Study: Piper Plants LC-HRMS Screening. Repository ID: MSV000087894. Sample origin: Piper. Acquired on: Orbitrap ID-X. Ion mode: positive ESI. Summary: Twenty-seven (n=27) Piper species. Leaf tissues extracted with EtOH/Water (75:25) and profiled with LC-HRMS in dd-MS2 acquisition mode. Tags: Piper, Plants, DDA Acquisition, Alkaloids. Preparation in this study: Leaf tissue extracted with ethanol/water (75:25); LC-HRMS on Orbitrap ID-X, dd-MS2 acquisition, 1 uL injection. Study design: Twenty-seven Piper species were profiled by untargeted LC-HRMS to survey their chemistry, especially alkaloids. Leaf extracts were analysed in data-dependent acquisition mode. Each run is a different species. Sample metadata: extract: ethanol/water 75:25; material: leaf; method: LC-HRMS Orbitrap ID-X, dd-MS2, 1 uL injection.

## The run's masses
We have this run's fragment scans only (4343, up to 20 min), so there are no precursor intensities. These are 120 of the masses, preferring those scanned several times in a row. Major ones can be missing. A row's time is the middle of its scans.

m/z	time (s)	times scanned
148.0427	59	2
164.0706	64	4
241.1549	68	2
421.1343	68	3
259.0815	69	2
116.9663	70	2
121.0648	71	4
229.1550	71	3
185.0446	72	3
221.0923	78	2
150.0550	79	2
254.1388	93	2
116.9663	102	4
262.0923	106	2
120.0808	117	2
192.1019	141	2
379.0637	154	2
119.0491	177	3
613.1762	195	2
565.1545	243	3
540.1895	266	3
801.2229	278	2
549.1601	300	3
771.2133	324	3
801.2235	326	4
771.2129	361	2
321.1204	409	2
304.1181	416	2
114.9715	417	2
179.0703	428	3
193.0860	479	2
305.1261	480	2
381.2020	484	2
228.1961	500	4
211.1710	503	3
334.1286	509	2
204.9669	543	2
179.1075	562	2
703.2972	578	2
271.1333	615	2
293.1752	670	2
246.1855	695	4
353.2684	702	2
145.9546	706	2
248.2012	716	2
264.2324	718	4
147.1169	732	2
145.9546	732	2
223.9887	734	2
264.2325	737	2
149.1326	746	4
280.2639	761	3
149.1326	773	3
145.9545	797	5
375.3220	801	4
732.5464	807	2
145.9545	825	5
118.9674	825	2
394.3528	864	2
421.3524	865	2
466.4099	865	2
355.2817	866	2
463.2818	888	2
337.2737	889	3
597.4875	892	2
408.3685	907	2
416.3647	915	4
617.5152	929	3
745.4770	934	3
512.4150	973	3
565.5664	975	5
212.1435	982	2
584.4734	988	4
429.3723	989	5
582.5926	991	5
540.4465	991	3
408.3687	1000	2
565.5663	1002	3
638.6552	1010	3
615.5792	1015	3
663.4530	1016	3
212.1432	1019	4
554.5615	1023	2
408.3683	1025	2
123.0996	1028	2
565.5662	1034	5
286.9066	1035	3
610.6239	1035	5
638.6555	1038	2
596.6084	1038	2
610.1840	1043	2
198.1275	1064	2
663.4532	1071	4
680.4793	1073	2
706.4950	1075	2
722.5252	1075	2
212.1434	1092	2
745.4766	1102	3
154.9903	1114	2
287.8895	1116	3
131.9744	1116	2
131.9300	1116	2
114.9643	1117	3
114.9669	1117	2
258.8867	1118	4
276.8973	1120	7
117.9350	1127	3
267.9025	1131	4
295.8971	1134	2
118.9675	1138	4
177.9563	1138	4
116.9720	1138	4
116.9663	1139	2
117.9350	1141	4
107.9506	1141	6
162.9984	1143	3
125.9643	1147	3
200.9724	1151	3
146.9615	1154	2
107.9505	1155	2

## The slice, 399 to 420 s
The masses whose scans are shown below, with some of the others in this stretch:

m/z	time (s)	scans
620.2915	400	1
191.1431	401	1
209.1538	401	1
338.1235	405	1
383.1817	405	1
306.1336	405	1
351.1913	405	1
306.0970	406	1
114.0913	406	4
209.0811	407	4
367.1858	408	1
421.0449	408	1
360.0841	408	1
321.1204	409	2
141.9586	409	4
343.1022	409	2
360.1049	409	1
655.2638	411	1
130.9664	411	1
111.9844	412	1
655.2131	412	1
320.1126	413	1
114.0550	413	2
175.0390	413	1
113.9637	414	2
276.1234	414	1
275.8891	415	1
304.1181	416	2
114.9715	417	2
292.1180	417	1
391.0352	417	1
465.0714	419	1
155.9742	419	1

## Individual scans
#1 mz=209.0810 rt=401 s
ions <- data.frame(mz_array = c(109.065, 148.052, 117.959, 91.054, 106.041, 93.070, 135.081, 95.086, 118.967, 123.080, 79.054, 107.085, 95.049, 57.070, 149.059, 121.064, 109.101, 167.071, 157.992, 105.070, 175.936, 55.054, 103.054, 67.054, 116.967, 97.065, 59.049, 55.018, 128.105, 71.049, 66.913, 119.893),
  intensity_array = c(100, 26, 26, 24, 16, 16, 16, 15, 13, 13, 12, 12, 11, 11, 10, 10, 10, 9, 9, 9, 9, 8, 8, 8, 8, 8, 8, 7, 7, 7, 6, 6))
Likely formula C11H12O4 ([M+H]+, ion C11H13O4+). Estimated probability 0.92.
Assigned peaks: 55.018: C3H3O+; 55.054: C4H7+; 57.070: C4H9+; 59.049: C3H7O+; 67.054: C5H7+; 71.049: C4H7O+; 79.054: C6H7+; 91.054: C7H7+; 93.070: C7H9+; 95.049: C6H7O+; 95.086: C7H11+; 97.065: C6H9O+; 103.054: C8H7+; 105.070: C8H9+; 106.041: C7H6O+•; 107.085: C8H11+; 109.065: C7H9O+; 109.101: C8H13+ (loss of C3O4); 121.064: C8H9O+ (loss of C3H4O3); 123.080: C8H11O+ (loss of C3H2O3); 135.081: C9H11O+ (loss of C2H2O3); 148.052: C9H8O2+•; 149.059: C9H9O2+ (loss of C2H4O2)

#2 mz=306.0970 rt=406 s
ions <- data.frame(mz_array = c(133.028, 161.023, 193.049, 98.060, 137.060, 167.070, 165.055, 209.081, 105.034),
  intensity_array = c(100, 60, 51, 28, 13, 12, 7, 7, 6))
Likely formula C15H15NO6 ([M+H]+, ion C15H16NO6+). Estimated probability 0.76.
Assigned peaks: 98.060: C5H8NO+; 105.034: C7H5O+; 133.028: C8H5O2+; 137.060: C8H9O2+; 161.023: C9H5O3+; 165.055: C9H9O3+; 167.070: C9H11O3+; 193.049: C10H9O4+; 209.081: C11H13O4+ (loss of C4H3NO2)

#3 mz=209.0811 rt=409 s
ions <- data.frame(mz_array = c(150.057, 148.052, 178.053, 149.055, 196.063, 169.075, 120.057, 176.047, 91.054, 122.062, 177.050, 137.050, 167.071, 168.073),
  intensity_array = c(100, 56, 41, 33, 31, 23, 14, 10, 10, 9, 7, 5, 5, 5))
Ion formula C11H13O4+; adduct and structure open. A better scan would help confirm this. Much of the strong signal is not assigned to this ion.

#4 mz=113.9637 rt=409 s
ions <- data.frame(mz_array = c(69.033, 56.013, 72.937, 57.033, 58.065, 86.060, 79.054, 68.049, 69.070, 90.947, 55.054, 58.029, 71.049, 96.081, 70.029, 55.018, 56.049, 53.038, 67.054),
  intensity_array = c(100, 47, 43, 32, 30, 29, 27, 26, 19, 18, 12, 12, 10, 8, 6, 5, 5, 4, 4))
Probably not a sample metabolite as such: iron adduct ion, FeC2H4NO+. A better scan would help confirm this. Estimated probability 0.95.

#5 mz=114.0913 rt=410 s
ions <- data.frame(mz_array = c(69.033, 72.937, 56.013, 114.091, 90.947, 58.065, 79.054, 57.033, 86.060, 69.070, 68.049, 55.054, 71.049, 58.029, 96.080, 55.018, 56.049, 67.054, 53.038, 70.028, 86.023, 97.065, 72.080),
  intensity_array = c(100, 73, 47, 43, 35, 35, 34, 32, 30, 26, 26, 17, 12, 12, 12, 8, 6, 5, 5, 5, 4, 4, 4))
Likely formula C6H11NO ([M+H]+, ion C6H12NO+). Estimated probability 0.75.
Assigned peaks: 53.038: C4H5+ (loss of C2H7NO); 55.018: C3H3O+ (loss of C3H9N); 55.054: C4H7+ (loss of C2H5NO); 56.013: C2H2NO+ (loss of C4H10); 56.049: C3H6N+ (loss of C3H6O); 57.033: C3H5O+ (loss of C3H7N); 58.029: C2H4NO+ (loss of C4H8); 58.065: C3H8N+ (loss of C3H4O); 67.054: C5H7+ (loss of CH5NO); 68.049: C4H6N+ (loss of C2H6O); 69.033: C4H5O+ (loss of C2H7N); 69.070: C5H9+ (loss of CH3NO); 70.028: C3H4NO+ (loss of C3H8); 71.049: C4H7O+ (loss of C2H5N); 72.080: C4H10N+ (loss of C2H2O); 79.054: C6H7+ (loss of H2O + NH3); 86.060: C4H8NO+ (loss of C2H4); 96.080: C6H10N+ (loss of H2O); 97.065: C6H9O+ (loss of NH3); 114.091: precursor
Candidates, with the chance of each: Caprolactam, OC1=NCCCCC1 as [M+H]+: 0.18; 1-imino-4-methylpentan-2-one, CC(C)CC(=O)C=N as [M+H]+: 0.04; Aminocaproic acid, NCCCCCC(=O)O as [M+H-H2O]+: 0.03; not listed: 0.75

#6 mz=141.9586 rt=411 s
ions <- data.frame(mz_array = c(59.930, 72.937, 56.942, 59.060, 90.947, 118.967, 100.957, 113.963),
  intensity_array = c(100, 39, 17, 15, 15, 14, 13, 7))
Reads as inorganic or metal-containing ion. Estimated probability 0.80.

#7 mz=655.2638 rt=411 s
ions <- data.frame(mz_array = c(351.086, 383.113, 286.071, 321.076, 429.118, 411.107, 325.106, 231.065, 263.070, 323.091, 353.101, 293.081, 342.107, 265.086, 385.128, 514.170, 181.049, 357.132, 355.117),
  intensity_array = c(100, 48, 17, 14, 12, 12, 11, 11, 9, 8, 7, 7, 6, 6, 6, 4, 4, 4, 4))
Likely formula C37H38N2O9 ([M+H]+, ion C37H39N2O9+). Estimated probability 0.79.
Assigned peaks: 181.049: C9H9O4+; 231.065: C13H11O4+; 263.070: C17H11O3+; 265.086: C17H13O3+; 286.071: C15H12NO5+; 293.081: C18H13O4+; 321.076: C19H13O5+; 323.091: C19H15O5+; 325.106: C19H17O5+; 351.086: C20H15O6+; 353.101: C20H17O6+; 355.117: C20H19O6+; 357.132: C20H21O6+; 383.113: C21H19O7+; 385.128: C21H21O7+; 411.107: C22H19O8+; 429.118: C22H21O9+
Candidates, with the chance of each: COc1cc(C2c3cc4c(cc3C(NC(Cc3ccccc3)C(=O)OCc3ccccc3)C3COC(=O)C23)OCO4)cc(OC)c1O as [M+NH4]+: 0.05; COc1cc(C=C(C(=O)NCCc2ccc(O)cc2)c2cc(C=CC(=O)NCCc3ccc(O)cc3)cc(OC)c2O)cc(OC)c1O as [M+H]+ (in silico): 0.05; COc1cc(C=C(C(=O)NCCc2ccc(O)cc2)C(=Cc2cc(OC)c(O)c(OC)c2)C(=O)NCCc2ccc(O)cc2)ccc1O as [M+H]+ (in silico): 0.04; not listed: 0.86

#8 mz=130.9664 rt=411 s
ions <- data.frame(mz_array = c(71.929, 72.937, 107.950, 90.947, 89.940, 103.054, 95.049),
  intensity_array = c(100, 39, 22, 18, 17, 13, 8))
Reads as inorganic or metal-containing ion. Estimated probability 0.80.

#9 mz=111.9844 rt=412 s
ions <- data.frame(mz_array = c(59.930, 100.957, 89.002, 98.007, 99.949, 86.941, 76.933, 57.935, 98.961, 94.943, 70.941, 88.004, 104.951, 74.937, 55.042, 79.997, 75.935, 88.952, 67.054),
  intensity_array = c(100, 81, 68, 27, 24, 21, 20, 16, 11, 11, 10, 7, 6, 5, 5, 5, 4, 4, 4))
Reads as inorganic or metal-containing ion. Estimated probability 0.80.

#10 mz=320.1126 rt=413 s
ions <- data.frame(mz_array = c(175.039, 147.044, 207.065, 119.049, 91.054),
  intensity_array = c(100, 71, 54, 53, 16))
Ion formula C16H18NO6+; adduct and structure open. Estimated probability 1.00.
Assigned peaks: 91.054: C7H7+; 119.049: C8H7O+; 147.044: C9H7O2+; 175.039: C10H7O3+; 207.065: C11H11O4+

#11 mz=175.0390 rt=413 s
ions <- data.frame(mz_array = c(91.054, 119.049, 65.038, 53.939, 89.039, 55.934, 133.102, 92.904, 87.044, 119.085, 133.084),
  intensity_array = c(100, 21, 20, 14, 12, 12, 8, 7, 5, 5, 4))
Ion formula C10H7O3+; adduct and structure open. Estimated probability 1.00.
Assigned peaks: 89.039: C7H5+ (loss of C3H2O3); 91.054: C7H7+ (loss of C3O3); 119.049: C8H7O+ (loss of C2O2)

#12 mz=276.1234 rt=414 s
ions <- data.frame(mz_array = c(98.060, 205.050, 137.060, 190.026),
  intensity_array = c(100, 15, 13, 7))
Likely formula C15H17NO4 ([M+H]+, ion C15H18NO4+). Estimated probability 0.79.
Assigned peaks: 98.060: C5H8NO+; 137.060: C8H9O2+; 205.050: C11H9O4+ (loss of C4H9N)
Candidates for C15H17NO4 [M+H]+, with the chance of each: O=C1CCN(CCC(=O)c2ccc3c(c2)OCCO3)C1: 0.17; COc1cc(C=CC(=O)N2CCCC2)cc2c1OCO2: 0.05; COc1cc2c(cc1C=CC(=O)N1CCCC1)OCO2: 0.03; not listed: 0.75

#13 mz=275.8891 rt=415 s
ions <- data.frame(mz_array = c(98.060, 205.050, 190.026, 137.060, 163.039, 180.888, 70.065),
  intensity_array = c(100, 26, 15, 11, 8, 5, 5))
Low-mass fragments fit 70.065 C4H8N+.

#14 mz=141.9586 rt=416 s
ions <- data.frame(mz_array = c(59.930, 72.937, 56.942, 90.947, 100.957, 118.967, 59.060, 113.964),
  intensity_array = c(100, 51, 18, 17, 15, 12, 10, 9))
Reads as inorganic or metal-containing ion. Estimated probability 0.80.

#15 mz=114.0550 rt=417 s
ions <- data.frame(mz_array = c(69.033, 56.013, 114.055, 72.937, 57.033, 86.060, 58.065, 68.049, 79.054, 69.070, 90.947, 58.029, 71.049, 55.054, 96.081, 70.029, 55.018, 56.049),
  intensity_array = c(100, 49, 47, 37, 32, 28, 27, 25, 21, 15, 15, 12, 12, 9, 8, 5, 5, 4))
Likely formula C5H7NO2 ([M+H]+, ion C5H8NO2+). Estimated probability 0.84.
Assigned peaks: 55.018: C3H3O+ (loss of C2H5NO); 55.054: C4H7+ (loss of CHNO2); 56.013: C2H2NO+ (loss of C3H6O); 56.049: C3H6N+ (loss of C2H2O2); 57.033: C3H5O+ (loss of C2H3NO); 58.029: C2H4NO+ (loss of C3H4O); 58.065: C3H8N+ (loss of C2O2); 68.049: C4H6N+ (loss of CH2O2); 69.033: C4H5O+ (loss of CH3NO); 70.029: C3H4NO+ (loss of C2H4O); 71.049: C4H7O+ (loss of HNCO); 86.060: C4H8NO+ (loss of CO); 114.055: precursor

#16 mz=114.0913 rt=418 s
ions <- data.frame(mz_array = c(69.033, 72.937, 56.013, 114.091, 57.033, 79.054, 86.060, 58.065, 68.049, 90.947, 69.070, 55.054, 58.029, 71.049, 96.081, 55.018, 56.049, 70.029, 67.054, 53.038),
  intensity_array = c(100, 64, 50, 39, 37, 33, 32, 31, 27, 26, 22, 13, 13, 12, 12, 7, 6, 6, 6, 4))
Likely formula C6H11NO ([M+H]+, ion C6H12NO+). Estimated probability 0.74.
Assigned peaks: 53.038: C4H5+ (loss of C2H7NO); 55.018: C3H3O+ (loss of C3H9N); 55.054: C4H7+ (loss of C2H5NO); 56.013: C2H2NO+ (loss of C4H10); 56.049: C3H6N+ (loss of C3H6O); 57.033: C3H5O+ (loss of C3H7N); 58.029: C2H4NO+ (loss of C4H8); 58.065: C3H8N+ (loss of C3H4O); 67.054: C5H7+ (loss of CH5NO); 68.049: C4H6N+ (loss of C2H6O); 69.033: C4H5O+ (loss of C2H7N); 69.070: C5H9+ (loss of CH3NO); 70.029: C3H4NO+ (loss of C3H8); 71.049: C4H7O+ (loss of C2H5N); 79.054: C6H7+ (loss of H2O + NH3); 86.060: C4H8NO+ (loss of C2H4); 96.081: C6H10N+ (loss of H2O); 114.091: precursor
Candidates, with the chance of each: Caprolactam, OC1=NCCCCC1 as [M+H]+: 0.18; 1-imino-4-methylpentan-2-one, CC(C)CC(=O)C=N as [M+H]+: 0.04; Aminocaproic acid, NCCCCCC(=O)O as [M+H-H2O]+: 0.03; not listed: 0.75

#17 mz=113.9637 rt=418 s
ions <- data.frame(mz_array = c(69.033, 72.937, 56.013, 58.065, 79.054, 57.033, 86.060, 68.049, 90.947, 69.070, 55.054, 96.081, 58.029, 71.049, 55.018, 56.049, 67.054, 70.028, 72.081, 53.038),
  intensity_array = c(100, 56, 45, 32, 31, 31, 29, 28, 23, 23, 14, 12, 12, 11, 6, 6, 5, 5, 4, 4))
Probably not a sample metabolite as such: iron adduct ion, FeC2H4NO+. A better scan would help confirm this. Estimated probability 0.95.

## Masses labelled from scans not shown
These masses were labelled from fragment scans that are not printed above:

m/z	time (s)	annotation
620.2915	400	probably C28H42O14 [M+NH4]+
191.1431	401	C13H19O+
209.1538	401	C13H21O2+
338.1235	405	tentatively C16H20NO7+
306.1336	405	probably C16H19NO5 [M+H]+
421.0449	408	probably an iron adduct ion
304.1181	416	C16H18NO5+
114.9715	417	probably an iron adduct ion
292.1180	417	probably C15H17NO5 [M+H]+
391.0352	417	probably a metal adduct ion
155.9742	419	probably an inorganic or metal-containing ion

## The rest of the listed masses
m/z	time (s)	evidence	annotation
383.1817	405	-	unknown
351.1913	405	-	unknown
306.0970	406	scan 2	probably C15H15NO6 [M+H]+
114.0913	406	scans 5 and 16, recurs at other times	probably C6H11NO [M+H]+ (perhaps background, or a peak's tail)
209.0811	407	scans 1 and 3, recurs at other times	probably C11H12O4 [M+H]+ (perhaps background, or a peak's tail)
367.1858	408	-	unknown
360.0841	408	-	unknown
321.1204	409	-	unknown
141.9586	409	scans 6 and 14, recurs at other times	probably an inorganic or metal-containing ion (perhaps background, or a peak's tail)
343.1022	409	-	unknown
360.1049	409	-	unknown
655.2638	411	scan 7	probably C37H38N2O9 [M+H]+
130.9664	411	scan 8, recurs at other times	probably an inorganic or metal-containing ion (perhaps background, or a peak's tail)
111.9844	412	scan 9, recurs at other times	probably an inorganic or metal-containing ion (perhaps background, or a peak's tail)
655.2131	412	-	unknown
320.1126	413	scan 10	C16H18NO6+
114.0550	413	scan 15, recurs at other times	probably C5H7NO2 [M+H]+ (perhaps background, or a peak's tail)
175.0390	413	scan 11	C10H7O3+
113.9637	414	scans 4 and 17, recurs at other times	probably an iron adduct ion (perhaps background, or a peak's tail)
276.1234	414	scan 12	probably C15H17NO4 [M+H]+
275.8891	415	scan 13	unknown
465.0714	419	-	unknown